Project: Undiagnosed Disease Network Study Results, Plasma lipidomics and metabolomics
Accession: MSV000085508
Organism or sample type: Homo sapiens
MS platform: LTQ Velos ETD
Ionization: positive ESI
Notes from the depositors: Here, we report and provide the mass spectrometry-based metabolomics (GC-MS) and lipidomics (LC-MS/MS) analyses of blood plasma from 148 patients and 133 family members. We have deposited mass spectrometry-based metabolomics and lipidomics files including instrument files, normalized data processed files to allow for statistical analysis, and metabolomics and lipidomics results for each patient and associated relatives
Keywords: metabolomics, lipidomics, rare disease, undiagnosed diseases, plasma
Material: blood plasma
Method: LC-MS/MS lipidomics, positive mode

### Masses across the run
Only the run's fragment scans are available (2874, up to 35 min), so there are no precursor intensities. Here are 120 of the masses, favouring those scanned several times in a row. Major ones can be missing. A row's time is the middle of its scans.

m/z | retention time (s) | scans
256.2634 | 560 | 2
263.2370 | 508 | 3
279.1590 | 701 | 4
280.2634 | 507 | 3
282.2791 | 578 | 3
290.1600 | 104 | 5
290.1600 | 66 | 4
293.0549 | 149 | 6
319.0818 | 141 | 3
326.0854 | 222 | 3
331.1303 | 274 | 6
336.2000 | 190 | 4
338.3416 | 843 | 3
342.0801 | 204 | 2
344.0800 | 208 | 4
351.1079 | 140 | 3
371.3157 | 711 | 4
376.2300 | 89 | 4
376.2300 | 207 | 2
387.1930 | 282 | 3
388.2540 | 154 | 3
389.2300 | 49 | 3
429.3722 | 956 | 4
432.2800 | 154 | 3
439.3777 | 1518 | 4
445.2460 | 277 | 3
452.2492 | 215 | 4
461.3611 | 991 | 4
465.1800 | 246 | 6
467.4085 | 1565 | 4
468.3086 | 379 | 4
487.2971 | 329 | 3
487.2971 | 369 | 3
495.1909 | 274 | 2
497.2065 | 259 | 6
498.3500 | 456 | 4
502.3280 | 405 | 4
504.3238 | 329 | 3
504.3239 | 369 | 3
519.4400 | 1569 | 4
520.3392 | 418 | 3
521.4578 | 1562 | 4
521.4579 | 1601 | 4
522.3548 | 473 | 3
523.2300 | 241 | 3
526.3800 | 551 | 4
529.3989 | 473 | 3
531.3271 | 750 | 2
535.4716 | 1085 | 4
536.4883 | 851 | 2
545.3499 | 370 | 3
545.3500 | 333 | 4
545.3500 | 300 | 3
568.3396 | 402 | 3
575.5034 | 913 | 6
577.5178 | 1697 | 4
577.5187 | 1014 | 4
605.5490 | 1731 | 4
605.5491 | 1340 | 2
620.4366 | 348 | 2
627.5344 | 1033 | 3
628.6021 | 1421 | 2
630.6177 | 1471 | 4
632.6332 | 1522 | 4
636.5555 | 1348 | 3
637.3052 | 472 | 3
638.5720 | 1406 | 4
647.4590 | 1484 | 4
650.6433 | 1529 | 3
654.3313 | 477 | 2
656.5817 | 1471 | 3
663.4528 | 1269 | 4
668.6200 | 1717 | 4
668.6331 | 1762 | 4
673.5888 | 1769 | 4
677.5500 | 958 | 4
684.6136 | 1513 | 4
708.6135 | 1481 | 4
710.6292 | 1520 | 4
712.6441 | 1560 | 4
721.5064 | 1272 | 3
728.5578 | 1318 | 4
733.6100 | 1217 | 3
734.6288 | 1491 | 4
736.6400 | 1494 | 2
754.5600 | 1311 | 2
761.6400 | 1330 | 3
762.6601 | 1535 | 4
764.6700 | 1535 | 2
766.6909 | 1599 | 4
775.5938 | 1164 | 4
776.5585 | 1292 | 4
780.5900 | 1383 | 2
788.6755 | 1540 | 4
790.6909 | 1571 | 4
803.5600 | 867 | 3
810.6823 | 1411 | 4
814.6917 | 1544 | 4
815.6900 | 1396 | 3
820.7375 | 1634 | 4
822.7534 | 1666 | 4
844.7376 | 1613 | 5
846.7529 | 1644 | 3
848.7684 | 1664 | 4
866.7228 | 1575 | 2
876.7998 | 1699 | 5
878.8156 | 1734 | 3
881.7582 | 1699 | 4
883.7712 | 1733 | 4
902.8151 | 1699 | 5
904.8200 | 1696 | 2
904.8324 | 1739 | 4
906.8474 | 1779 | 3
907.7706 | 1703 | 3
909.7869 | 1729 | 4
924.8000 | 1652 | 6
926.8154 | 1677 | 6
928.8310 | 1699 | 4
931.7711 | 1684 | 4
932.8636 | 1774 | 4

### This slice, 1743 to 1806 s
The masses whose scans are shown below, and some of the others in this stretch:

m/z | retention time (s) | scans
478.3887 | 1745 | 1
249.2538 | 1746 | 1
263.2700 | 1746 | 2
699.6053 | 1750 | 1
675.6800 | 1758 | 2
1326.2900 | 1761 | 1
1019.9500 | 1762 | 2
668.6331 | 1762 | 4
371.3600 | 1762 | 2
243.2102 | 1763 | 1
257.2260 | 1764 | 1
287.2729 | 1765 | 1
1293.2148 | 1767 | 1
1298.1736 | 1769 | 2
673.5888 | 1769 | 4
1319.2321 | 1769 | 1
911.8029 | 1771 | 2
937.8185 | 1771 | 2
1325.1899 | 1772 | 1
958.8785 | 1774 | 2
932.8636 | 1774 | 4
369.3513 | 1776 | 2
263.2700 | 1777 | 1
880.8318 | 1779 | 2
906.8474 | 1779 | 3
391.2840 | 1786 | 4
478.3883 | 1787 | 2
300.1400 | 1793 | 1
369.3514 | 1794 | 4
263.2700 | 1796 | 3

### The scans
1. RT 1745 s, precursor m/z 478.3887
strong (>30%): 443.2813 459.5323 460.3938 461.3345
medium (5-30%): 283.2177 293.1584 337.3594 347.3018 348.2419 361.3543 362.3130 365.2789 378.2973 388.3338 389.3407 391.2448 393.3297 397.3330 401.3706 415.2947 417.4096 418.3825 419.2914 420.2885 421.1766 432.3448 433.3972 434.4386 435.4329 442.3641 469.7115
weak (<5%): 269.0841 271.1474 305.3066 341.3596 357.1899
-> Tentative composition C29H52NO4+. Much of the strong signal is not assigned to this ion.

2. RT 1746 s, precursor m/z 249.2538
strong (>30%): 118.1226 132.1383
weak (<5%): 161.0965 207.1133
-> Small ions: 132.1383 C7H18NO+, 118.1226 C6H16NO+. No formula scored well. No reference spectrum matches.

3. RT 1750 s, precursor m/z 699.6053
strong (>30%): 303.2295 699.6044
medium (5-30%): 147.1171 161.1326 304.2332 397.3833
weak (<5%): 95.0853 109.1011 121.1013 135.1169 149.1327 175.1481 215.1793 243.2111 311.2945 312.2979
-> Likely SE 29:1/18:2, CCCCCC=CCC=CCCCCCCCC(=O)OC1CCC2(C)C(=CCC3C2CCC2(C)C(C(C)CCC(CC)C(C)C)CCC32)C1 or a close isomer (C47H80O2, [M+Na]+).
Peak assignments:
- 699.6044 C47H80NaO2+ (precursor)
- 397.3833 C29H49+
- 303.2295 C18H32NaO2+
- 161.1326 C12H17+
- 147.1171 C11H15+

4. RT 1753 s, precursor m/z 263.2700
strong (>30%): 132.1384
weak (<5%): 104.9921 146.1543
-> Tentative composition C14H35N2O2+.
Peak assignments:
- 132.1384 C7H18NO+

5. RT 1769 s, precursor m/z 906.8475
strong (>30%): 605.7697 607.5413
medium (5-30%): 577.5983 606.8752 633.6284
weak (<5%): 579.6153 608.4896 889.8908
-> Tentative composition C57H112NO6+.

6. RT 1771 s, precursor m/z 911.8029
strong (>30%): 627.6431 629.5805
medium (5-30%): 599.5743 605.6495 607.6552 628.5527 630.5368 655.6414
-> C57H108NaO6+; most likely C57H108O6 as [M+Na]+. No structure assigned. Likely class: Glycerolipids. This scan alone may not settle the call.
Peak assignments:
- 655.6414 C45H83O2+

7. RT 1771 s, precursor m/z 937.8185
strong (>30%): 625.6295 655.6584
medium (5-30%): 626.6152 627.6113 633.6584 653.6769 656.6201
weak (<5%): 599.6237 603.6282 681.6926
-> C59H110NaO6+; most likely C59H110O6 as [M+Na]+. No structure assigned. Likely class: Glycerolipids. This scan alone may not settle the call.
Peak assignments:
- 655.6584 C42H87O4+
- 625.6295 C44H81O+

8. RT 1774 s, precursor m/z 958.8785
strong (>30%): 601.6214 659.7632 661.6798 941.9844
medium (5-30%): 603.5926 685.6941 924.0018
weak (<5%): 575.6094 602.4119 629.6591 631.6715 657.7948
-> The ion is C61H116NO6+. This scan alone may not settle the call.

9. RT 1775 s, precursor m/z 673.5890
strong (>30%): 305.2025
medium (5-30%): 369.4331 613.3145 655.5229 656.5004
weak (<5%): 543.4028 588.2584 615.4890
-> The ion is C45H78NaO2+. This scan alone may not settle the call. Much of the strong signal is not assigned to this ion.

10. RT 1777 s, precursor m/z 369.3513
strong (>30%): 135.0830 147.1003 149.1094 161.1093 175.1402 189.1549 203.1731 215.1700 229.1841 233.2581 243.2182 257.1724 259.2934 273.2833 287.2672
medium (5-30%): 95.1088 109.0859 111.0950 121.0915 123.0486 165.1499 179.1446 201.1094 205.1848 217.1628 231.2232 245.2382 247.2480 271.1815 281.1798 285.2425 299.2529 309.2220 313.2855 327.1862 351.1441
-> The ion is C27H45+. This scan alone may not settle the call. Much of the strong signal is not assigned to this ion.

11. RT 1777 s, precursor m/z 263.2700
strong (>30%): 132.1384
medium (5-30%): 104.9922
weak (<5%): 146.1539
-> Tentative composition C14H35N2O2+.
Peak assignments:
- 132.1384 C7H18NO+

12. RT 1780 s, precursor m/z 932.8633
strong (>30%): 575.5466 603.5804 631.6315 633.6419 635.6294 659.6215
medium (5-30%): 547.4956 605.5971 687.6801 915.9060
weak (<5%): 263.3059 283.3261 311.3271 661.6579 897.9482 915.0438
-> Comes out with scan 7, and the two masses fit one molecule, C59H110O6, as [M+Na]+ there and [M+NH4]+ here. So this ion is probably C59H114NO6+.

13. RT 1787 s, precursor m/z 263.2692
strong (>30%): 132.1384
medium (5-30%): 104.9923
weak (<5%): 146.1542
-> Tentative composition C14H35N2O2+.
Peak assignments:
- 132.1384 C7H18NO+

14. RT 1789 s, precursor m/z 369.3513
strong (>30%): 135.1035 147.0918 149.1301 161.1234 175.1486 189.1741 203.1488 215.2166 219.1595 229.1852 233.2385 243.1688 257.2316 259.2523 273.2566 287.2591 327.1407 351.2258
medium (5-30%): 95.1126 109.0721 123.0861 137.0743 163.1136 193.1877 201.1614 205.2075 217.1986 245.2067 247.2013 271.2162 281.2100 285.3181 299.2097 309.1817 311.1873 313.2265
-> Tentative composition C27H45+. This scan alone may not settle the call. Much of the strong signal is not assigned to this ion.

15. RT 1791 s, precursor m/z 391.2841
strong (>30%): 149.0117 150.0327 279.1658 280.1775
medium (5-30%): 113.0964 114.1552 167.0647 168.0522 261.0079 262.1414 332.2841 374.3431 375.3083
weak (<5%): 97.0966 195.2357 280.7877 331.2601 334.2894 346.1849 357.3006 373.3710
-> Tentative composition C24H39O4+. This scan alone may not settle the call. Much of the strong signal is not assigned to this ion.

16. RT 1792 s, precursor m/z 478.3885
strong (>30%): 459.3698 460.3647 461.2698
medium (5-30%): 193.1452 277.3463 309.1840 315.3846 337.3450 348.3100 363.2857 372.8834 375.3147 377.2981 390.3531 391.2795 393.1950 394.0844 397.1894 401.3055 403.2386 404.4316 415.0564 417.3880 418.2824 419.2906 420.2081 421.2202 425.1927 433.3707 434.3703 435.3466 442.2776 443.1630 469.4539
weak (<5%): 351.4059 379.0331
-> Tentative composition C29H52NO4+. Much of the strong signal is not assigned to this ion.

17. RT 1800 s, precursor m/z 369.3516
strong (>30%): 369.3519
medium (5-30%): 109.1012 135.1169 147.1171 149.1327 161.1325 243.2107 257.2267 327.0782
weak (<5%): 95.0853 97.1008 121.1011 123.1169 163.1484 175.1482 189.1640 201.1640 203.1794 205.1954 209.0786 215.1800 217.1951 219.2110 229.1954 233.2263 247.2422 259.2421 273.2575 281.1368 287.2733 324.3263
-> [M+H-H2O]+ of C27H46O; best candidate, uncertain: Cholesterol, CC(C)CCCC(C)C1CCC2C3CC=C4CC(O)CCC4(C)C3CCC12C. Likely class: Steroids and steroid derivatives.
Candidates for C27H46O [M+H-H2O]+, with the chance of each:
- Cholesterol, CC(C)CCCC(C)C1CCC2C3CC=C4CC(O)CCC4(C)C3CCC12C: 59%
- not listed: 41%
Peak assignments:
- 369.3519 C27H45+ (precursor)
- 287.2733 C21H35+ (C6H10 lost)
- 273.2575 C20H33+ (C7H12 lost)
- 259.2421 C19H31+
- 257.2267 C19H29+
- 247.2422 C18H31+
- 243.2107 C18H27+
- 233.2263 C17H29+
- 229.1954 C17H25+
- 219.2110 C16H27+
- 217.1951 C16H25+
- 215.1800 C16H23+
- 205.1954 C15H25+
- 203.1794 C15H23+
- 201.1640 C15H21+
- 189.1640 C14H21+
- 175.1482 C13H19+
- 163.1484 C12H19+
- 161.1325 C12H17+
- 149.1327 C11H17+
- 147.1171 C11H15+
- 135.1169 C10H15+
- 123.1169 C9H15+
- 121.1011 C9H13+
- 109.1012 C8H13+
- 97.1008 C7H13+
- 95.0853 C7H11+

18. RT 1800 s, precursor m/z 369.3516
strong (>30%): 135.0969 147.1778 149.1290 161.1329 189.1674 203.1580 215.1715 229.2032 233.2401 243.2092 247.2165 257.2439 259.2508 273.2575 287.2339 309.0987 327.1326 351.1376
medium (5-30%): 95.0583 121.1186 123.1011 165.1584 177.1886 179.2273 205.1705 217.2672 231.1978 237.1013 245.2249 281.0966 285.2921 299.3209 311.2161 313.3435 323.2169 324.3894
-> The ion is C27H45+. This scan alone may not settle the call. Much of the strong signal is not assigned to this ion.

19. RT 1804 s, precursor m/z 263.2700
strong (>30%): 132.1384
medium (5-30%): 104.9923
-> Tentative composition C14H35N2O2+.
Peak assignments:
- 132.1384 C7H18NO+

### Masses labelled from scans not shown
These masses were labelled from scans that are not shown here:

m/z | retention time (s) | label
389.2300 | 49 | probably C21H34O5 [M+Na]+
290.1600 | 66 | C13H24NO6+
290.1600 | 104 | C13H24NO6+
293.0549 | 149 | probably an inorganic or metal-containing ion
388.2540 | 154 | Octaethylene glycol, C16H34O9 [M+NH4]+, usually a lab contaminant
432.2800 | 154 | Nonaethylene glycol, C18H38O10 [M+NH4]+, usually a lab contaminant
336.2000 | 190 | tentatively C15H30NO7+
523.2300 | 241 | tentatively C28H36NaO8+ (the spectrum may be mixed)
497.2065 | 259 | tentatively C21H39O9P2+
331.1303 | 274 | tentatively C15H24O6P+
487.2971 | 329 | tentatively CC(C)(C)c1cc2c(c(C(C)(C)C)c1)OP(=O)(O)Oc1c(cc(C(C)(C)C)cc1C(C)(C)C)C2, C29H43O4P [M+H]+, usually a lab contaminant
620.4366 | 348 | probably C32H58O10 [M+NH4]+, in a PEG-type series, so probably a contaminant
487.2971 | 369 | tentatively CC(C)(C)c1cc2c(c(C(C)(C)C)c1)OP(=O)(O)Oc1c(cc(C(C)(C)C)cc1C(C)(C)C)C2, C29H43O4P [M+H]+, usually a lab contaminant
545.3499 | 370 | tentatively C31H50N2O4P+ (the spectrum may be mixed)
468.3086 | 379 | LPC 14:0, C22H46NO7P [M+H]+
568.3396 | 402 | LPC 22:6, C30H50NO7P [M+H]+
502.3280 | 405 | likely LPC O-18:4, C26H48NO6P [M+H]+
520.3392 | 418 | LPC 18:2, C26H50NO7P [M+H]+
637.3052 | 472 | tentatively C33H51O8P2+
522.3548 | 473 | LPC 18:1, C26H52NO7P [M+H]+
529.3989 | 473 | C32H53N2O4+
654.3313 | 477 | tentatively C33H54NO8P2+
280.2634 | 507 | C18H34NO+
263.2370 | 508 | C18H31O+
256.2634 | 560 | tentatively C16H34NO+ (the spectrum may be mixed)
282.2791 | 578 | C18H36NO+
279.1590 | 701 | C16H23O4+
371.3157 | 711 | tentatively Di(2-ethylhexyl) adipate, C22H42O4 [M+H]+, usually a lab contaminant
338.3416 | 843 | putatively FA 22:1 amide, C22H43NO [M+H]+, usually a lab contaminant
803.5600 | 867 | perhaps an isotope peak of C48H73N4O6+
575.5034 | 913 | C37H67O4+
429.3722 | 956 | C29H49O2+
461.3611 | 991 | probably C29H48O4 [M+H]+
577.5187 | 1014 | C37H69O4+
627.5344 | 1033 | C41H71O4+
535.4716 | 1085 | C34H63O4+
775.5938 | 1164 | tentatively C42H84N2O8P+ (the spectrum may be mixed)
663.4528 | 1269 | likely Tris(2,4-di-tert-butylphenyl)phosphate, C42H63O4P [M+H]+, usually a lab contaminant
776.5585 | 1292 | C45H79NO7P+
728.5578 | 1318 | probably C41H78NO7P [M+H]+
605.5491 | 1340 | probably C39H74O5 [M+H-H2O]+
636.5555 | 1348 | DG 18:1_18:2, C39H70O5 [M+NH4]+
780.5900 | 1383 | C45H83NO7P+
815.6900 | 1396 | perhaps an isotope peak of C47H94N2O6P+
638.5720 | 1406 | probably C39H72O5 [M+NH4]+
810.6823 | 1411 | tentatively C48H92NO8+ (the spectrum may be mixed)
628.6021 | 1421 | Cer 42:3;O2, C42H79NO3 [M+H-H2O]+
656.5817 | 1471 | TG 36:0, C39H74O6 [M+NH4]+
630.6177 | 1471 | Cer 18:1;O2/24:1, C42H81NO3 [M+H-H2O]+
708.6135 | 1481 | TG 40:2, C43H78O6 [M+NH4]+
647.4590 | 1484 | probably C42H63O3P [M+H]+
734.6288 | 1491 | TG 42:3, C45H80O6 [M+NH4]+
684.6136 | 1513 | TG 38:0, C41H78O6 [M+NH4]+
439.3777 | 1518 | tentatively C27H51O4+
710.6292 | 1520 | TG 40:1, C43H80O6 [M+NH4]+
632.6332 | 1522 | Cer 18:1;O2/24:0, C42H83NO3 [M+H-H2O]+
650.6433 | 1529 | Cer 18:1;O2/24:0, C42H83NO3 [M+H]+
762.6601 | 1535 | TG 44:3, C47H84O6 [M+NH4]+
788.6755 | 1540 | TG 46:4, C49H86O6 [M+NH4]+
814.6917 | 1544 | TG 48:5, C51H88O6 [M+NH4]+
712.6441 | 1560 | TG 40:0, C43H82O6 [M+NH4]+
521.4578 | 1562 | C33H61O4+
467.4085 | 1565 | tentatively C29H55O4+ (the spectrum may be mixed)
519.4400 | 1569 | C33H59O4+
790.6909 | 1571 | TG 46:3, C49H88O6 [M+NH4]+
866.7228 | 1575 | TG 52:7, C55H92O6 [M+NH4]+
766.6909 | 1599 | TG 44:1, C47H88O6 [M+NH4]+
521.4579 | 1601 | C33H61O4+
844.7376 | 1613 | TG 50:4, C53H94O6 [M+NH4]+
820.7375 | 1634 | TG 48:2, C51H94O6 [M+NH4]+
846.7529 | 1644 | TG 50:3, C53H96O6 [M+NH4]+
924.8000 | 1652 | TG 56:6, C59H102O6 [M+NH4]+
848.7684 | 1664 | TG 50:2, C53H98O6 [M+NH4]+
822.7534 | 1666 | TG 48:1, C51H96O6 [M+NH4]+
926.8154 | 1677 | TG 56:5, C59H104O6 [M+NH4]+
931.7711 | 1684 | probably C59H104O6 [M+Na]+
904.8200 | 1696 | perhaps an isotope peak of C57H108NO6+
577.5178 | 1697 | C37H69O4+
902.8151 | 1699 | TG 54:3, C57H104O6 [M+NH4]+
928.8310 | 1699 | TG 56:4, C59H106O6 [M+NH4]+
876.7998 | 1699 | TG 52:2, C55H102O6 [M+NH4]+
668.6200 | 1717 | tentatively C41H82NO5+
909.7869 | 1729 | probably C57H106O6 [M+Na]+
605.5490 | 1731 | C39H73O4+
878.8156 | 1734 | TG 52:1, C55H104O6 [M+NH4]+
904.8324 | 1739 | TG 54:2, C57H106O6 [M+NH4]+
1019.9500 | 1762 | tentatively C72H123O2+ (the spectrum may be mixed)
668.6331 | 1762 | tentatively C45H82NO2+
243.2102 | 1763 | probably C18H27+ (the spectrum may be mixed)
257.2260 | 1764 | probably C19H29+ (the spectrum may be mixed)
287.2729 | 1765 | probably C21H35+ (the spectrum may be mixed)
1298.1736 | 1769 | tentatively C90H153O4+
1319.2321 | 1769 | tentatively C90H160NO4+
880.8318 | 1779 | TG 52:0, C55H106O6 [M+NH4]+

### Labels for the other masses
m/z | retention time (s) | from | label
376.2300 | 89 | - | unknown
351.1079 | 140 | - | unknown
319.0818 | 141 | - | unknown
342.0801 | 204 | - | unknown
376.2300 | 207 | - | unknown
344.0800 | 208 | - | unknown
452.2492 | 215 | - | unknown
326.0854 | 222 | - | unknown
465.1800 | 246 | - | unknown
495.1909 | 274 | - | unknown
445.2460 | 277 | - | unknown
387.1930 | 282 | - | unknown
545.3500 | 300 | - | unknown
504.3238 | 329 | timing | probably [M+NH4]+ of the molecule that gives 487.2971 (C29H43O4P), usually a lab contaminant
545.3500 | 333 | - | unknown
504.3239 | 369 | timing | probably [M+NH4]+ of the molecule that gives 487.2971 (C29H43O4P), usually a lab contaminant
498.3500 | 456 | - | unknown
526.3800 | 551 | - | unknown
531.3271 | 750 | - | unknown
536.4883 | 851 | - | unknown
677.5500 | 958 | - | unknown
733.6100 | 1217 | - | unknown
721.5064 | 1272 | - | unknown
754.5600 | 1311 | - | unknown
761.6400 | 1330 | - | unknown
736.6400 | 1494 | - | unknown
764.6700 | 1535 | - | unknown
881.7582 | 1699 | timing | probably [M+Na]+ of the molecule that gives 876.7998 (TG 52:2)
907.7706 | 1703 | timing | probably [M+Na]+ of the molecule that gives 902.8151 (TG 54:3)
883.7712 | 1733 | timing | probably [M+Na]+ of the molecule that gives 878.8156 (TG 52:1)
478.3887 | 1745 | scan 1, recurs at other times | tentatively C29H52NO4+ (the spectrum may be mixed) (perhaps background, or a peak's tail)
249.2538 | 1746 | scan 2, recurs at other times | unknown (perhaps background, or a peak's tail)
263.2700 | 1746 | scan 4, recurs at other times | tentatively C14H35N2O2+ (perhaps background, or a peak's tail)
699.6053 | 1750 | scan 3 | likely SE 29:1/18:2 or an isomer, C47H80O2 [M+Na]+
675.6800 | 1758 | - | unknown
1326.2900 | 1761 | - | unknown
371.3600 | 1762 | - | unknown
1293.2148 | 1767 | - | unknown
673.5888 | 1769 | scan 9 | probably C45H78NaO2+ (the spectrum may be mixed)
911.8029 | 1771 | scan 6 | probably C57H108O6 [M+Na]+
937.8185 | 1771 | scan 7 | probably C59H110O6 [M+Na]+
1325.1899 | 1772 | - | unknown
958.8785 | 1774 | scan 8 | probably C61H116NO6+
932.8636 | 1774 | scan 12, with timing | probably [M+NH4]+ of the molecule that gives 937.8185 (C59H110O6)
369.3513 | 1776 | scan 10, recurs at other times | probably C27H45+ (the spectrum may be mixed) (perhaps background, or a peak's tail)
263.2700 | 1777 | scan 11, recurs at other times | tentatively C14H35N2O2+ (perhaps background, or a peak's tail)
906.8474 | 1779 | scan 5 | tentatively C57H112NO6+
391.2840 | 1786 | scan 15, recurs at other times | tentatively C24H39O4+ (the spectrum may be mixed) (perhaps background, or a peak's tail)
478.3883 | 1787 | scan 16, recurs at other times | tentatively C29H52NO4+ (the spectrum may be mixed) (perhaps background, or a peak's tail)
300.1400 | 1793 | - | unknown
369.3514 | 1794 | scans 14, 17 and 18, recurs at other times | tentatively Cholesterol, C27H46O [M+H-H2O]+ (perhaps background, or a peak's tail)
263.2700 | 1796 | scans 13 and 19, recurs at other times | tentatively C14H35N2O2+ (perhaps background, or a peak's tail)

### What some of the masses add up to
- At 329 s, 2 masses probably come from one molecule, tentatively CC(C)(C)c1cc2c(c(C(C)(C)C)c1)OP(=O)(O)Oc1c(cc(C(C)(C)C)cc1C(C)(C)C)C2 (C29H43O4P), usually a lab contaminant: 487.2971 [M+H]+ and 504.3238 [M+NH4]+.
- At 369 s, 2 masses probably come from one molecule, tentatively CC(C)(C)c1cc2c(c(C(C)(C)C)c1)OP(=O)(O)Oc1c(cc(C(C)(C)C)cc1C(C)(C)C)C2 (C29H43O4P), usually a lab contaminant: 487.2971 [M+H]+ and 504.3239 [M+NH4]+.
- At 1699 s, 2 masses probably come from one molecule, TG 54:3 (C57H104O6): 902.8151 [M+NH4]+ and 907.7706 [M+Na]+.
- At 1699 s, 2 masses probably come from one molecule, TG 52:2 (C55H102O6): 876.7998 [M+NH4]+ and 881.7582 [M+Na]+.
- At 1734 s, 2 masses probably come from one molecule, TG 52:1 (C55H104O6): 878.8156 [M+NH4]+ and 883.7712 [M+Na]+.
- At 1771 s, 2 masses probably come from one molecule, C59H110O6: 937.8185 [M+Na]+ and 932.8636 [M+NH4]+.